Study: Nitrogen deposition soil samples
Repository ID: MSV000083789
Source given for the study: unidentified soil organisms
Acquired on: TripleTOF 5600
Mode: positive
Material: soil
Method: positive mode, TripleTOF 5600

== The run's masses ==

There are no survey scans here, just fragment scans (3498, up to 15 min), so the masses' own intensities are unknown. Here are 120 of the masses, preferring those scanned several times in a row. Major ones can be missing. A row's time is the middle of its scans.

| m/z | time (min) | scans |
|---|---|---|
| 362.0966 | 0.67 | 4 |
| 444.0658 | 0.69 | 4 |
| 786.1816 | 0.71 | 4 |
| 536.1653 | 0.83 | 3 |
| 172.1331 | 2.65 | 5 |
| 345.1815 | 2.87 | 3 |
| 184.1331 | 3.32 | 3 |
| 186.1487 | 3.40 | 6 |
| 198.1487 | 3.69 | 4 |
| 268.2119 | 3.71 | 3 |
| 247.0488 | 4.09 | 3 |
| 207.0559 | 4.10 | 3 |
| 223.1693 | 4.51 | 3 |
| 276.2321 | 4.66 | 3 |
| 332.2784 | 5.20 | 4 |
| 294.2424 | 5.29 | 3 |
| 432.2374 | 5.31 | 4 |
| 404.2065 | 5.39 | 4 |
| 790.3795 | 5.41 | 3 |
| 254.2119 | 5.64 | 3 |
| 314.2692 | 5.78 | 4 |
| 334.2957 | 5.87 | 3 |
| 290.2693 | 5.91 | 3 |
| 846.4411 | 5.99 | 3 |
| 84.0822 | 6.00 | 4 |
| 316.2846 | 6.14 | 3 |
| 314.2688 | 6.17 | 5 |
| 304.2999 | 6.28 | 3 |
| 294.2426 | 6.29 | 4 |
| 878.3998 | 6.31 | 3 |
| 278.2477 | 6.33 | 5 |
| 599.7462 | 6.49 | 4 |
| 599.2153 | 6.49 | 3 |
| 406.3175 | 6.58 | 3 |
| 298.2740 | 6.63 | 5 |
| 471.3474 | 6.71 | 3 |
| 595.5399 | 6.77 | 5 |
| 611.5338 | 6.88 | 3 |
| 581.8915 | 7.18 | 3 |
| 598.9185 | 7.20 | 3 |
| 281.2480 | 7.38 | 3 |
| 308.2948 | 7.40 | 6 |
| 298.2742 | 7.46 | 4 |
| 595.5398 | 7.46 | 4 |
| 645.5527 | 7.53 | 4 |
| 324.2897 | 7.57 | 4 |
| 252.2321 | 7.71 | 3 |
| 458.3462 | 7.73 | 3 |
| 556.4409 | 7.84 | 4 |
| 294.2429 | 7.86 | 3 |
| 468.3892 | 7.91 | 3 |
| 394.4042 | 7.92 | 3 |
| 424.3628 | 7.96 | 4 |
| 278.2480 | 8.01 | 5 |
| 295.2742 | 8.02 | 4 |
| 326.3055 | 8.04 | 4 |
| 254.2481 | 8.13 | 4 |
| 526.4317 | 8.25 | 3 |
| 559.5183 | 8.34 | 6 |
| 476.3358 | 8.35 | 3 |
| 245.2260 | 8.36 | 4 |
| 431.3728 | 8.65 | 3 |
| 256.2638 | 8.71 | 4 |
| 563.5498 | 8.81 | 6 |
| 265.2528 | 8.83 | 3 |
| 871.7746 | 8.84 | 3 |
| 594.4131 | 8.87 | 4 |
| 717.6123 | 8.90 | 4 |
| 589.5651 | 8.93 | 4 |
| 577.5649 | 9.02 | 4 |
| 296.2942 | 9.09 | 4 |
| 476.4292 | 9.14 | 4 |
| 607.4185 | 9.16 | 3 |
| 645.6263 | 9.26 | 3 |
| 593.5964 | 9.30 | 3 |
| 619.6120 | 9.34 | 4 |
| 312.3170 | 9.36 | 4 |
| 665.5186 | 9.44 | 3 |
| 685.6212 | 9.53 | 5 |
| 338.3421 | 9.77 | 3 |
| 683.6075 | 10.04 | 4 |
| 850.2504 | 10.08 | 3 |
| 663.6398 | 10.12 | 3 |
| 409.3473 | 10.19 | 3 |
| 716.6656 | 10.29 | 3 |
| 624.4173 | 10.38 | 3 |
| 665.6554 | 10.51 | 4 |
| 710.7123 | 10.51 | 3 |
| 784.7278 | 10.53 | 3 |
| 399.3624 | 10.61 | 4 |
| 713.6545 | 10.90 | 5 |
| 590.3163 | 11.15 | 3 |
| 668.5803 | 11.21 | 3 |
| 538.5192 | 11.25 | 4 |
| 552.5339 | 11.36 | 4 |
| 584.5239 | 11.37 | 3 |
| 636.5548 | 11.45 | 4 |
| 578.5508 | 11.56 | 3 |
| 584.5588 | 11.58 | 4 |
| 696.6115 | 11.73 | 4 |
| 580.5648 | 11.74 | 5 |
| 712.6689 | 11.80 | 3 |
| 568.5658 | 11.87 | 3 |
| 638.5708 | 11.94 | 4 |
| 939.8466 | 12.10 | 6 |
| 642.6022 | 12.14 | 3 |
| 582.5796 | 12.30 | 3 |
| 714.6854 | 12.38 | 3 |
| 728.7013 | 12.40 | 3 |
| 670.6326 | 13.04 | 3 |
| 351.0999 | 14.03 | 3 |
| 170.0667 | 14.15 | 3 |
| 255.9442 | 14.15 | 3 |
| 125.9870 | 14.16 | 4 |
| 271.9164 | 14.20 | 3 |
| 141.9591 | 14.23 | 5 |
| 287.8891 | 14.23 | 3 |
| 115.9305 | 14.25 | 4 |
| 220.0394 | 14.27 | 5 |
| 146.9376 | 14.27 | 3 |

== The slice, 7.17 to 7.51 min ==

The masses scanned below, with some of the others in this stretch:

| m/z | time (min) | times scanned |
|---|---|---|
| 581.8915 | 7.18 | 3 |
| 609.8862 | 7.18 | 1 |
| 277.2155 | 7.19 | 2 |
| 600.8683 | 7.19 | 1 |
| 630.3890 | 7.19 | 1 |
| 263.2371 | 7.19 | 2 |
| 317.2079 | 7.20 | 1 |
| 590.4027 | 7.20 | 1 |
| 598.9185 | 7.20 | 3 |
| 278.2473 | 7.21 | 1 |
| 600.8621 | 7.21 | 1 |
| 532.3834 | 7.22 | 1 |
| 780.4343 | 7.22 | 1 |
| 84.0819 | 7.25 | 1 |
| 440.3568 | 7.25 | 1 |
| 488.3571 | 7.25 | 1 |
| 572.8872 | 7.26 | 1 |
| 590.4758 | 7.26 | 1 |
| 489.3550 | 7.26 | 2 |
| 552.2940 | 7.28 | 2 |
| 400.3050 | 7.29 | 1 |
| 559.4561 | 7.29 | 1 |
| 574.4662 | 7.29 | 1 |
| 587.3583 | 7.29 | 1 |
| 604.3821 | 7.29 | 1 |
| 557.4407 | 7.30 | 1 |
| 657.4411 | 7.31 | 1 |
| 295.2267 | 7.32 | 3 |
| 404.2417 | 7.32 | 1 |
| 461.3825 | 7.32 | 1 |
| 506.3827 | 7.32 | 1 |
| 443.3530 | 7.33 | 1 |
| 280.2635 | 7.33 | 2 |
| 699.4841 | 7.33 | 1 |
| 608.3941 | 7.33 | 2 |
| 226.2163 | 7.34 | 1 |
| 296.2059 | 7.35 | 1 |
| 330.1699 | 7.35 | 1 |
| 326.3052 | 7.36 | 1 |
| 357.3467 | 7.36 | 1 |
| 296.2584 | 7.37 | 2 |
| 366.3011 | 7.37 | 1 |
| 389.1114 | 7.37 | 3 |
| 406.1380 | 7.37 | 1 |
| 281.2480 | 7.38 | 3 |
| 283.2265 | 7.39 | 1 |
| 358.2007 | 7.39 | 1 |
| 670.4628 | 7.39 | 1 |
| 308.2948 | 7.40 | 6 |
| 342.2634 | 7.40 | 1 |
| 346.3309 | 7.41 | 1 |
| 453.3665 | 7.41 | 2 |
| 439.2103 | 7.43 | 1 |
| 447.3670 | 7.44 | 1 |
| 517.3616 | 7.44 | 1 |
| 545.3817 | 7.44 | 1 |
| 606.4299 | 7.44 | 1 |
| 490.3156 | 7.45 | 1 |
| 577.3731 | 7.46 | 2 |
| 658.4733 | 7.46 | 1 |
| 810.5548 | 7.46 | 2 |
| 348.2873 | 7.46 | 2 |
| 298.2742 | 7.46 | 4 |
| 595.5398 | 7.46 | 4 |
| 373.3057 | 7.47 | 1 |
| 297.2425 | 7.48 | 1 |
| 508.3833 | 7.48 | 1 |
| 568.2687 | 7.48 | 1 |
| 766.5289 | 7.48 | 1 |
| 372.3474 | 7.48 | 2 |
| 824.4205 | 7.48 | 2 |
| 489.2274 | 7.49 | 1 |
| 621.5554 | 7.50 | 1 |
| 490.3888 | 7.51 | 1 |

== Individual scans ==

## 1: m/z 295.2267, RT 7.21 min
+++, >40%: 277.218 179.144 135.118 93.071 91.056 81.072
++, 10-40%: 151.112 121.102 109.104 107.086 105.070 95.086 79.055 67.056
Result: Ion formula probably C18H31O3+. (p = 0.80).
Peak formulas, by exact mass: m/z 277.218 C18H29O2+ (H2O lost); m/z 179.144 C12H19O+; m/z 151.112 C10H15O+; m/z 135.118 C10H15+; m/z 121.102 C9H13+; m/z 107.086 C8H11+; m/z 105.070 C8H9+; m/z 95.086 C7H11+; m/z 93.071 C7H9+; m/z 79.055 C6H7+

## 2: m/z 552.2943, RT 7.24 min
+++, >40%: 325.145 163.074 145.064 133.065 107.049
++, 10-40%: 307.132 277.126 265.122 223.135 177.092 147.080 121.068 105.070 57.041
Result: Ion formula probably C32H42NO7+. (p = 0.80).
Peak formulas, by exact mass: m/z 325.145 C20H21O4+; m/z 307.132 C20H19O3+; m/z 277.126 C12H21O7+; m/z 265.122 C18H17O2+; m/z 177.092 C11H13O2+; m/z 163.074 C10H11O2+; m/z 147.080 C10H11O+; m/z 145.064 C10H9O+; m/z 133.065 C9H9O+; m/z 107.049 C7H7O+; m/z 105.070 C8H9+

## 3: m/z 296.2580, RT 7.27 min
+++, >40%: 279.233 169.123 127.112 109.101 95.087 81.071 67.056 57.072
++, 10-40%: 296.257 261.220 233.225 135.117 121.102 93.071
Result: Composition C18H34NO2+; not identified further. (p = 0.99).
Peak formulas, by exact mass: m/z 296.257 C18H34NO2+ precursor; m/z 279.233 C18H31O2+ (NH3 lost); m/z 261.220 C18H29O+ (H2O + NH3 lost); m/z 233.225 C17H29+ (CH5NO2 lost); m/z 169.123 C10H17O2+; m/z 135.117 C10H15+; m/z 127.112 C8H15O+; m/z 121.102 C9H13+; m/z 109.101 C8H13+; m/z 95.087 C7H11+; m/z 81.071 C6H9+

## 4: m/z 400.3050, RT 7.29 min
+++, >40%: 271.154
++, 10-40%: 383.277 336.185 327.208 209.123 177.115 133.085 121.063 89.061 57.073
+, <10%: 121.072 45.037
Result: Likely Triton X-45(n=4), CC(C)(C)CC(C)(C)c1ccc(OCCOCCOCCOCCO)cc1 (C22H38O5, [M+NH4]+). (p = 0.76). Class: Benzene and substituted derivatives.
Peak formulas, by exact mass: m/z 383.277 C22H39O5+ (NH3 lost); m/z 271.154 C14H23O5+ (piece *c1ccc(OCCOCCOCCOCCO)cc1); m/z 121.063 C8H9O+
Ranked candidates for C22H38O5 [M+NH4]+: Triton X-45(n=4), CC(C)(C)CC(C)(C)c1ccc(OCCOCCOCCOCCO)cc1 76%; none of these 24%

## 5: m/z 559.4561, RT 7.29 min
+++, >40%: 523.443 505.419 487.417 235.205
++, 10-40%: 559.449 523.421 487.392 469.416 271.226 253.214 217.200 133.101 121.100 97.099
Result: Ion formula probably C32H63O7+. A better scan would help confirm this.

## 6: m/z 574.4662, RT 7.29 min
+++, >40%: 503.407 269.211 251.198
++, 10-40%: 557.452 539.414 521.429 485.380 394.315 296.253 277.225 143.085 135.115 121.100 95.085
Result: Ranked ion formulas (unconfirmed): C32H64NO7+, score 0.40.

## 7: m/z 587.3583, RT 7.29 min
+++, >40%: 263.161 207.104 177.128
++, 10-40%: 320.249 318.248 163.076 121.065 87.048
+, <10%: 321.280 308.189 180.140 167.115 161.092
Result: [M+H]+ of C34H50O8; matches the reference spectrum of C(=O)(CCc1cc(C)c(O)c(C(C)(C)C)c1)OCCOCCOCCOC(=O)CCc1cc(C)c(O)c(C(C)(C)C)c1.
Peak formulas, by exact mass: m/z 177.128 C12H17O+ (piece *Cc1cc(C)c(O)c(C(C)(C)C)c1); m/z 163.076 C10H11O2+; m/z 121.065 C8H9O+

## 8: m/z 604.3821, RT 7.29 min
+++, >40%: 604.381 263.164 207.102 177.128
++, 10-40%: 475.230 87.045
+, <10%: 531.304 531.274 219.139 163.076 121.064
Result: Appears at about the same time as scan 7, and together they fit one molecule, C34H50O8, as [M+H]+ there and [M+NH4]+ here. Cc1cc(CCC(=O)OCCOCCOCCOC(=O)CCc2cc(C)c(O)c(C(C)(C)C)c2)cc(C(C)(C)C)c1O or a close isomer (C34H50O8, [M+NH4]+). (p = 0.95). Class: Benzene and substituted derivatives.
Peak formulas, by exact mass: m/z 604.381 C34H54NO8+ precursor; m/z 475.230 C26H35O8+; m/z 263.164 C16H23O3+; m/z 219.139 C14H19O2+; m/z 207.102 C12H15O3+; m/z 177.128 C12H17O+; m/z 163.076 C10H11O2+; m/z 121.064 C8H9O+; m/z 87.045 C4H7O2+
Ranked candidates for C34H50O8 [M+NH4]+: Cc1cc(CCC(=O)OCCOCCOCCOC(=O)CCc2cc(C)c(O)c(C(C)(C)C)c2)cc(C(C)(C)C)c1O 40%; Cc1cc(O)c(C(C)(C)C)cc1CCC(=O)OCCOCCOCCOC(=O)CCc1cc(C(C)(C)C)c(O)cc1C 5%; none of these 55%

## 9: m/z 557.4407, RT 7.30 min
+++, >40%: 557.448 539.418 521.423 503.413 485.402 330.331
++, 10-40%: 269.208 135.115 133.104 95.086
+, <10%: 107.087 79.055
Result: Losses from the precursor: 2 H2O to 521.423. Small ions: 95.086 C7H11+, 79.055 C6H7+.

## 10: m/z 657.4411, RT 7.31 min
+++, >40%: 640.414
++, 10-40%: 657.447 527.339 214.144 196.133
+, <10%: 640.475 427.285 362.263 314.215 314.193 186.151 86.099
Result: [M+NH4]+ of C33H57N3O9; best candidate, uncertain: Enniatin B, CC(C)C1OC(=O)C(C(C)C)N(C)C(=O)C(C(C)C)OC(=O)C(C(C)C)N(C)C(=O)C(C(C)C)OC(=O)C(C(C)C)N(C)C1=O. (p = 0.56). Class: Peptidomimetics.
Peak formulas, by exact mass: m/z 657.447 C33H61N4O9+ precursor; m/z 640.414 C33H58N3O9+ (NH3 lost); m/z 362.263 C17H36N3O5+; m/z 214.144 C11H20NO3+; m/z 196.133 C11H18NO2+
Ranked candidates for C33H57N3O9 [M+NH4]+: Enniatin B, CC(C)C1OC(=O)C(C(C)C)N(C)C(=O)C(C(C)C)OC(=O)C(C(C)C)N(C)C(=O)C(C(C)C)OC(=O)C(C(C)C)N(C)C1=O 56%; CCCC1OC(=O)C(C(C)C)N(C)C(=O)C(CCC)OC(=O)C(C(C)C)N(C)C(=O)C(CCC)OC(=O)C(C(C)C)N(C)C1=O 4%; none of these 40%

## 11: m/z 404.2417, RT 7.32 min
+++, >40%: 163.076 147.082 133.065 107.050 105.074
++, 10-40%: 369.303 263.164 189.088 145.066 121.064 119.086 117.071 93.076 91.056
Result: Composition C23H34NO5+; not identified further. (p = 0.98).
Peak formulas, by exact mass: m/z 263.164 C16H23O3+; m/z 163.076 C10H11O2+; m/z 145.066 C10H9O+; m/z 133.065 C9H9O+; m/z 121.064 C8H9O+; m/z 119.086 C9H11+; m/z 117.071 C9H9+; m/z 107.050 C7H7O+; m/z 91.056 C7H7+

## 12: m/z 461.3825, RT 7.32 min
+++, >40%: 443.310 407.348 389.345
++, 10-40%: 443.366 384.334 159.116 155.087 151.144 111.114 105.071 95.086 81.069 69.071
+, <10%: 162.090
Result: Losses from the precursor: 3 H2O to 407.348. Small ions: 95.086 C7H11+, 69.071 C5H9+.

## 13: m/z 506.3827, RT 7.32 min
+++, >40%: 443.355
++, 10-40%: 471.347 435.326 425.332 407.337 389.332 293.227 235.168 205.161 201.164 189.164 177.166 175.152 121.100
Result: Composition C30H52NO5+; not identified further. (p = 1.00).
Peak formulas, by exact mass: m/z 471.347 C30H47O4+ (H2O + NH3 lost); m/z 443.355 C29H47O3+ (CH5NO2 lost); m/z 435.326 C30H43O2+; m/z 235.168 C15H23O2+; m/z 201.164 C15H21+; m/z 189.164 C14H21+; m/z 121.100 C9H13+

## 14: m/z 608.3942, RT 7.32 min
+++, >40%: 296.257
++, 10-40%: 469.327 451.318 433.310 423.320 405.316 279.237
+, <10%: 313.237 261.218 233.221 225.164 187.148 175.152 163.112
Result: Ion formula probably C37H54NO6+. (p = 0.51).
Peak formulas, by exact mass: m/z 469.327 C30H45O4+; m/z 451.318 C30H43O3+; m/z 433.310 C30H41O2+; m/z 405.316 C29H41O+; m/z 313.237 C18H33O4+; m/z 296.257 C18H34NO2+; m/z 187.148 C14H19+

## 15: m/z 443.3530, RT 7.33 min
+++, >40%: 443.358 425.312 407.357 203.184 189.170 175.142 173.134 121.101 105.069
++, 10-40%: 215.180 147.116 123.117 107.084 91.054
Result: Ion formula probably C29H47O3+.

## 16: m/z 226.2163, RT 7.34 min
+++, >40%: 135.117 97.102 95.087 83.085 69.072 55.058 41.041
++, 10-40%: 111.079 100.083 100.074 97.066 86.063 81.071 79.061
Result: Composition C14H28NO+; not identified further. A better scan would help confirm this. Some main peaks are unassigned, so the spectrum may be mixed.

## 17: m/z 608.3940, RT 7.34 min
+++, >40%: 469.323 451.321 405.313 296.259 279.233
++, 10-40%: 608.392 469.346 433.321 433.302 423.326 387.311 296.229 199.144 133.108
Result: Ion formula probably C37H54NO6+. (p = 0.58).
Peak formulas, by exact mass: m/z 608.392 C37H54NO6+ precursor; m/z 469.346 C34H45O+; m/z 451.321 C30H43O3+; m/z 423.326 C29H43O2+; m/z 405.313 C29H41O+; m/z 387.311 C22H43O5+; m/z 296.259 C18H34NO2+; m/z 279.233 C18H31O2+
Ranked candidates for C37H50O6 [M+NH4]+: CC1CCC2(C(=O)O)CCC3(C)C(=CCC4C5(C)CC(OC(=O)c6ccccc6)C(=O)C(C)(C)C5CCC43C)C2C1(C)O 10%; none of these 90%

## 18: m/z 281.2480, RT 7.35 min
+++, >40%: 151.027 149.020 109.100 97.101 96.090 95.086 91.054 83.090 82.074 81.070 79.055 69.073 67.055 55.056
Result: Composition C18H33O2+; not identified further. Some main peaks are unassigned, so the spectrum may be mixed.

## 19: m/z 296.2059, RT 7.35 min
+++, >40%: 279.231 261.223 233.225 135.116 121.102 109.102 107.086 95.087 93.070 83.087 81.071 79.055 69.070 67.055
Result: Small ions: 121.102 C9H13+, 109.102 C8H13+, 107.086 C8H11+, 93.070 C7H9+, 83.087 C6H11+, 81.071 C6H9+, 79.055 C6H7+, 69.070 C5H9+, 67.055 C5H7+. Ranked ion formulas (unconfirmed): C17H30NOS+, score 0.36.

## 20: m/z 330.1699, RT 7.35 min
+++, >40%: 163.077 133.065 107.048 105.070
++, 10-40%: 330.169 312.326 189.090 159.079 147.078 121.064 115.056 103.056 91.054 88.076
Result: Composition C19H24NO4+; not identified further. (p = 1.00). Class: Benzene and substituted derivatives.
Peak formulas, by exact mass: m/z 330.169 C19H24NO4+ precursor; m/z 189.090 C12H13O2+; m/z 159.079 C11H11O+; m/z 133.065 C9H9O+; m/z 121.064 C8H9O+; m/z 107.048 C7H7O+; m/z 105.070 C8H9+; m/z 91.054 C7H7+

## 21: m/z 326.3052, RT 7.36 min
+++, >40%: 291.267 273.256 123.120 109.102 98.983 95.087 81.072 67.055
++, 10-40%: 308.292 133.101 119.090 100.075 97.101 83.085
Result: Composition C20H40NO2+; not identified further. (p = 1.00).
Peak formulas, by exact mass: m/z 308.292 C20H38NO+ (H2O lost); m/z 291.267 C20H35O+ (H2O + NH3 lost); m/z 273.256 C20H33+ (2 H2O + NH3 lost); m/z 133.101 C10H13+; m/z 109.102 C8H13+; m/z 100.075 C5H10NO+; m/z 97.101 C7H13+; m/z 95.087 C7H11+; m/z 83.085 C6H11+; m/z 67.055 C5H7+

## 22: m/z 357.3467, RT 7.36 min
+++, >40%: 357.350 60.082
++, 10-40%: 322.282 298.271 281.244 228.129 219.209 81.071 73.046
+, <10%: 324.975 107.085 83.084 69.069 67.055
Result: Ion formula probably C21H45N2O2+. A better scan would help confirm this.

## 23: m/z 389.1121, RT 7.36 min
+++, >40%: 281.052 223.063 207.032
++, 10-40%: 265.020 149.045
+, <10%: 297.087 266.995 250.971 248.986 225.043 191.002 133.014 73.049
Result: Reads as siloxane background ion. (p = 0.95)

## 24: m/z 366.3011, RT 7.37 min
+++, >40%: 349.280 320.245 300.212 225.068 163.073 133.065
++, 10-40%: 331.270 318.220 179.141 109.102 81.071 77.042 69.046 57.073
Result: Ion formula probably C22H40NO3+. Some main peaks are unassigned, so the spectrum may be mixed.

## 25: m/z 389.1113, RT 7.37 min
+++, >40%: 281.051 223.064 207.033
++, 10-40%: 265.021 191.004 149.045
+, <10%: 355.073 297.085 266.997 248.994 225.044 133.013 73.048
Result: Reads as siloxane background ion. (p = 0.95)

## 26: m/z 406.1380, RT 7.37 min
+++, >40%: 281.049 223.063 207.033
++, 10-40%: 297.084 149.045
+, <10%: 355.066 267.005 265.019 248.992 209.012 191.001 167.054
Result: Reads as siloxane background ion. (p = 0.95)

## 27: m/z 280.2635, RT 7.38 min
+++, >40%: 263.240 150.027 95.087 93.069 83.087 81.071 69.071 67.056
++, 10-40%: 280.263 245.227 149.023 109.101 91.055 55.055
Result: A weak lead: FA 18:2 amide, C18H33NO, [M+H]+. (p = 0.65).
Peak formulas, by exact mass: m/z 280.263 C18H34NO+ precursor; m/z 245.227 C18H29+ (H2O + NH3 lost); m/z 109.101 C8H13+; m/z 95.087 C7H11+; m/z 93.069 C7H9+; m/z 91.055 C7H7+; m/z 83.087 C6H11+; m/z 81.071 C6H9+; m/z 69.071 C5H9+; m/z 55.055 C4H7+

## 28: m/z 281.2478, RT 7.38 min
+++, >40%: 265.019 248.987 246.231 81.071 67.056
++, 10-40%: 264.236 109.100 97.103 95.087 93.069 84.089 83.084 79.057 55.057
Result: Composition C18H33O2+; not identified further. Some main peaks are unassigned, so the spectrum may be mixed.

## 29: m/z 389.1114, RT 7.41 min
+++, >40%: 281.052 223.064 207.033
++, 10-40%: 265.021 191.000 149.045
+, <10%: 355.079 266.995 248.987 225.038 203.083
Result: Reads as siloxane background ion. (p = 0.95)

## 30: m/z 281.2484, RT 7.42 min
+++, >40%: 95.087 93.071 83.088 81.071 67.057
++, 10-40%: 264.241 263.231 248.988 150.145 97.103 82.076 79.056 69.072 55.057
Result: Composition C18H33O2+; not identified further. Some main peaks are unassigned, so the spectrum may be mixed.

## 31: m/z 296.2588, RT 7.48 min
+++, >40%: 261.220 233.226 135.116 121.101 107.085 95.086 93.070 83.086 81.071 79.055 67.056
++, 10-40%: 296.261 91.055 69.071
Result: Composition C18H34NO2+; not identified further. (p = 0.98).
Peak formulas, by exact mass: m/z 296.261 C18H34NO2+ precursor; m/z 261.220 C18H29O+ (H2O + NH3 lost); m/z 233.226 C17H29+ (CH5NO2 lost); m/z 135.116 C10H15+; m/z 121.101 C9H13+; m/z 107.085 C8H11+; m/z 95.086 C7H11+; m/z 93.070 C7H9+; m/z 91.055 C7H7+; m/z 83.086 C6H11+; m/z 81.071 C6H9+; m/z 79.055 C6H7+; m/z 69.071 C5H9+

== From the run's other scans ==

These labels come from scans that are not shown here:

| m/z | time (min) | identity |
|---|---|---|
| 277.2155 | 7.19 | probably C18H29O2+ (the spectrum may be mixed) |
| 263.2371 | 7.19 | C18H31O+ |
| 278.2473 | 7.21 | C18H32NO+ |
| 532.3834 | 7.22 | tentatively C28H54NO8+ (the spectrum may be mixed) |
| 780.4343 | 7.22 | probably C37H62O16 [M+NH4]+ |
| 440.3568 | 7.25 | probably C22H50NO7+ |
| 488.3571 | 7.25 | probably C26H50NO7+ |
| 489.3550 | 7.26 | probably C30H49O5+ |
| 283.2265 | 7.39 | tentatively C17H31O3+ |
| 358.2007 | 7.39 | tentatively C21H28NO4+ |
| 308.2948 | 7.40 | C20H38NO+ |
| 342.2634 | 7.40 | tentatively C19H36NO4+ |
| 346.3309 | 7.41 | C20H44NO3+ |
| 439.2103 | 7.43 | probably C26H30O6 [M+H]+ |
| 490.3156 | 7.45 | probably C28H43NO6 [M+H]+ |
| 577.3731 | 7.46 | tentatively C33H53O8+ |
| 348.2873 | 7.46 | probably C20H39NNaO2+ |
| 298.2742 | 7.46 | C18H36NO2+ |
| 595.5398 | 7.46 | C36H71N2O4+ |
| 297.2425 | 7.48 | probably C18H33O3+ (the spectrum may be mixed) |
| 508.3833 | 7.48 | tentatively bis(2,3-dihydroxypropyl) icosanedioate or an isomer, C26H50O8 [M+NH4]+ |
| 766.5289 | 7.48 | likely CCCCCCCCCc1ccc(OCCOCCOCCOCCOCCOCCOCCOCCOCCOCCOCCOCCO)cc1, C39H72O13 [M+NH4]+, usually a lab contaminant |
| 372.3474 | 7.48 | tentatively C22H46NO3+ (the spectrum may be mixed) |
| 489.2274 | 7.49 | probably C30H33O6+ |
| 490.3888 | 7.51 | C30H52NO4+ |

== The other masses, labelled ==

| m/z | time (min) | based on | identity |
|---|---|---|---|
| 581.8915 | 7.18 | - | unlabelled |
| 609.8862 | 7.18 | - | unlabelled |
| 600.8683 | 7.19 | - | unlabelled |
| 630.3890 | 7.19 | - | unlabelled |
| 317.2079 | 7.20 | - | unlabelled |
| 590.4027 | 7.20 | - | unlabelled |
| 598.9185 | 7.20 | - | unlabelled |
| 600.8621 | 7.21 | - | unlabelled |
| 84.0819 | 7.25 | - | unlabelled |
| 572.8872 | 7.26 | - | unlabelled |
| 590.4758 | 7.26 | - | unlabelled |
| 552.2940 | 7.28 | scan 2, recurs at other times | tentatively C32H42NO7+ (perhaps background, or a peak's tail) |
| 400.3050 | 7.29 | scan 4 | likely Triton X-45(n=4), C22H38O5 [M+NH4]+, usually a lab contaminant |
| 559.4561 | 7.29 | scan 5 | tentatively C32H63O7+ |
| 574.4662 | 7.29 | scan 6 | unlabelled |
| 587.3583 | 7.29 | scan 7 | putatively Cc1cc(CCC(=O)OCCOCCOCCOC(=O)CCc2cc(C)c(O)c(C(C)(C)C)c2)cc(C(C)(C)C)c1O, C34H50O8 [M+H]+, usually a lab contaminant |
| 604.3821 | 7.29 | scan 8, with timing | probably [M+NH4]+ of the molecule that gives 587.3583 (C34H50O8), usually a lab contaminant |
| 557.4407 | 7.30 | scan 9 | unlabelled |
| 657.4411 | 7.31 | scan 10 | tentatively Enniatin B, C33H57N3O9 [M+NH4]+ |
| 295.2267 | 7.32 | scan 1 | tentatively C18H31O3+ |
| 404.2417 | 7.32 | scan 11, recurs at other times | C23H34NO5+ (perhaps background, or a peak's tail) |
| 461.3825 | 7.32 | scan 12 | unlabelled |
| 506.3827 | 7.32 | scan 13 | C30H52NO5+ |
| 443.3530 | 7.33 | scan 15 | tentatively C29H47O3+ |
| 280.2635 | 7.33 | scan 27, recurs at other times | tentatively FA 18:2 amide, C18H33NO [M+H]+ (perhaps background, or a peak's tail) |
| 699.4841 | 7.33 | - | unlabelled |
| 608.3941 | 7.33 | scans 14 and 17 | tentatively C37H54NO6+ |
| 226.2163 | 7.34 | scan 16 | probably C14H28NO+ (the spectrum may be mixed) |
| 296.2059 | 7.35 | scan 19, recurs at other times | unlabelled (perhaps background, or a peak's tail) |
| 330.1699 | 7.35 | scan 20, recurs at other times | C19H24NO4+ (perhaps background, or a peak's tail) |
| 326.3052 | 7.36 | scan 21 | C20H40NO2+ |
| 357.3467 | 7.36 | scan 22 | tentatively C21H45N2O2+ |
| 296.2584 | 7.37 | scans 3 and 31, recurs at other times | C18H34NO2+ (perhaps background, or a peak's tail) |
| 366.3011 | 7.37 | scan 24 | tentatively C22H40NO3+ (the spectrum may be mixed) |
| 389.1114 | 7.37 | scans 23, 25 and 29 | probably a siloxane background ion |
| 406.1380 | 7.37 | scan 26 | probably a siloxane background ion |
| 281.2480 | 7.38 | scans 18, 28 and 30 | probably C18H33O2+ (the spectrum may be mixed) |
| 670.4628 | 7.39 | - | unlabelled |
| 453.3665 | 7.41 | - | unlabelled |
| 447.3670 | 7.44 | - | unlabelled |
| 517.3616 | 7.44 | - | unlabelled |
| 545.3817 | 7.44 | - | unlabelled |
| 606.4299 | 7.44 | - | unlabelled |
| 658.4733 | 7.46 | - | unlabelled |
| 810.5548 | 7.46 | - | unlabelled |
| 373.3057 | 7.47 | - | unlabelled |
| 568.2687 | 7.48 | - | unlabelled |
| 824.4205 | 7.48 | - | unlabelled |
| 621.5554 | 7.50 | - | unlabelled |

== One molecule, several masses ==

- At 7.29 min, 2 masses probably come from one molecule, putatively Cc1cc(CCC(=O)OCCOCCOCCOC(=O)CCc2cc(C)c(O)c(C(C)(C)C)c2)cc(C(C)(C)C)c1O (C34H50O8), usually a lab contaminant: 587.3583 [M+H]+ and 604.3821 [M+NH4]+.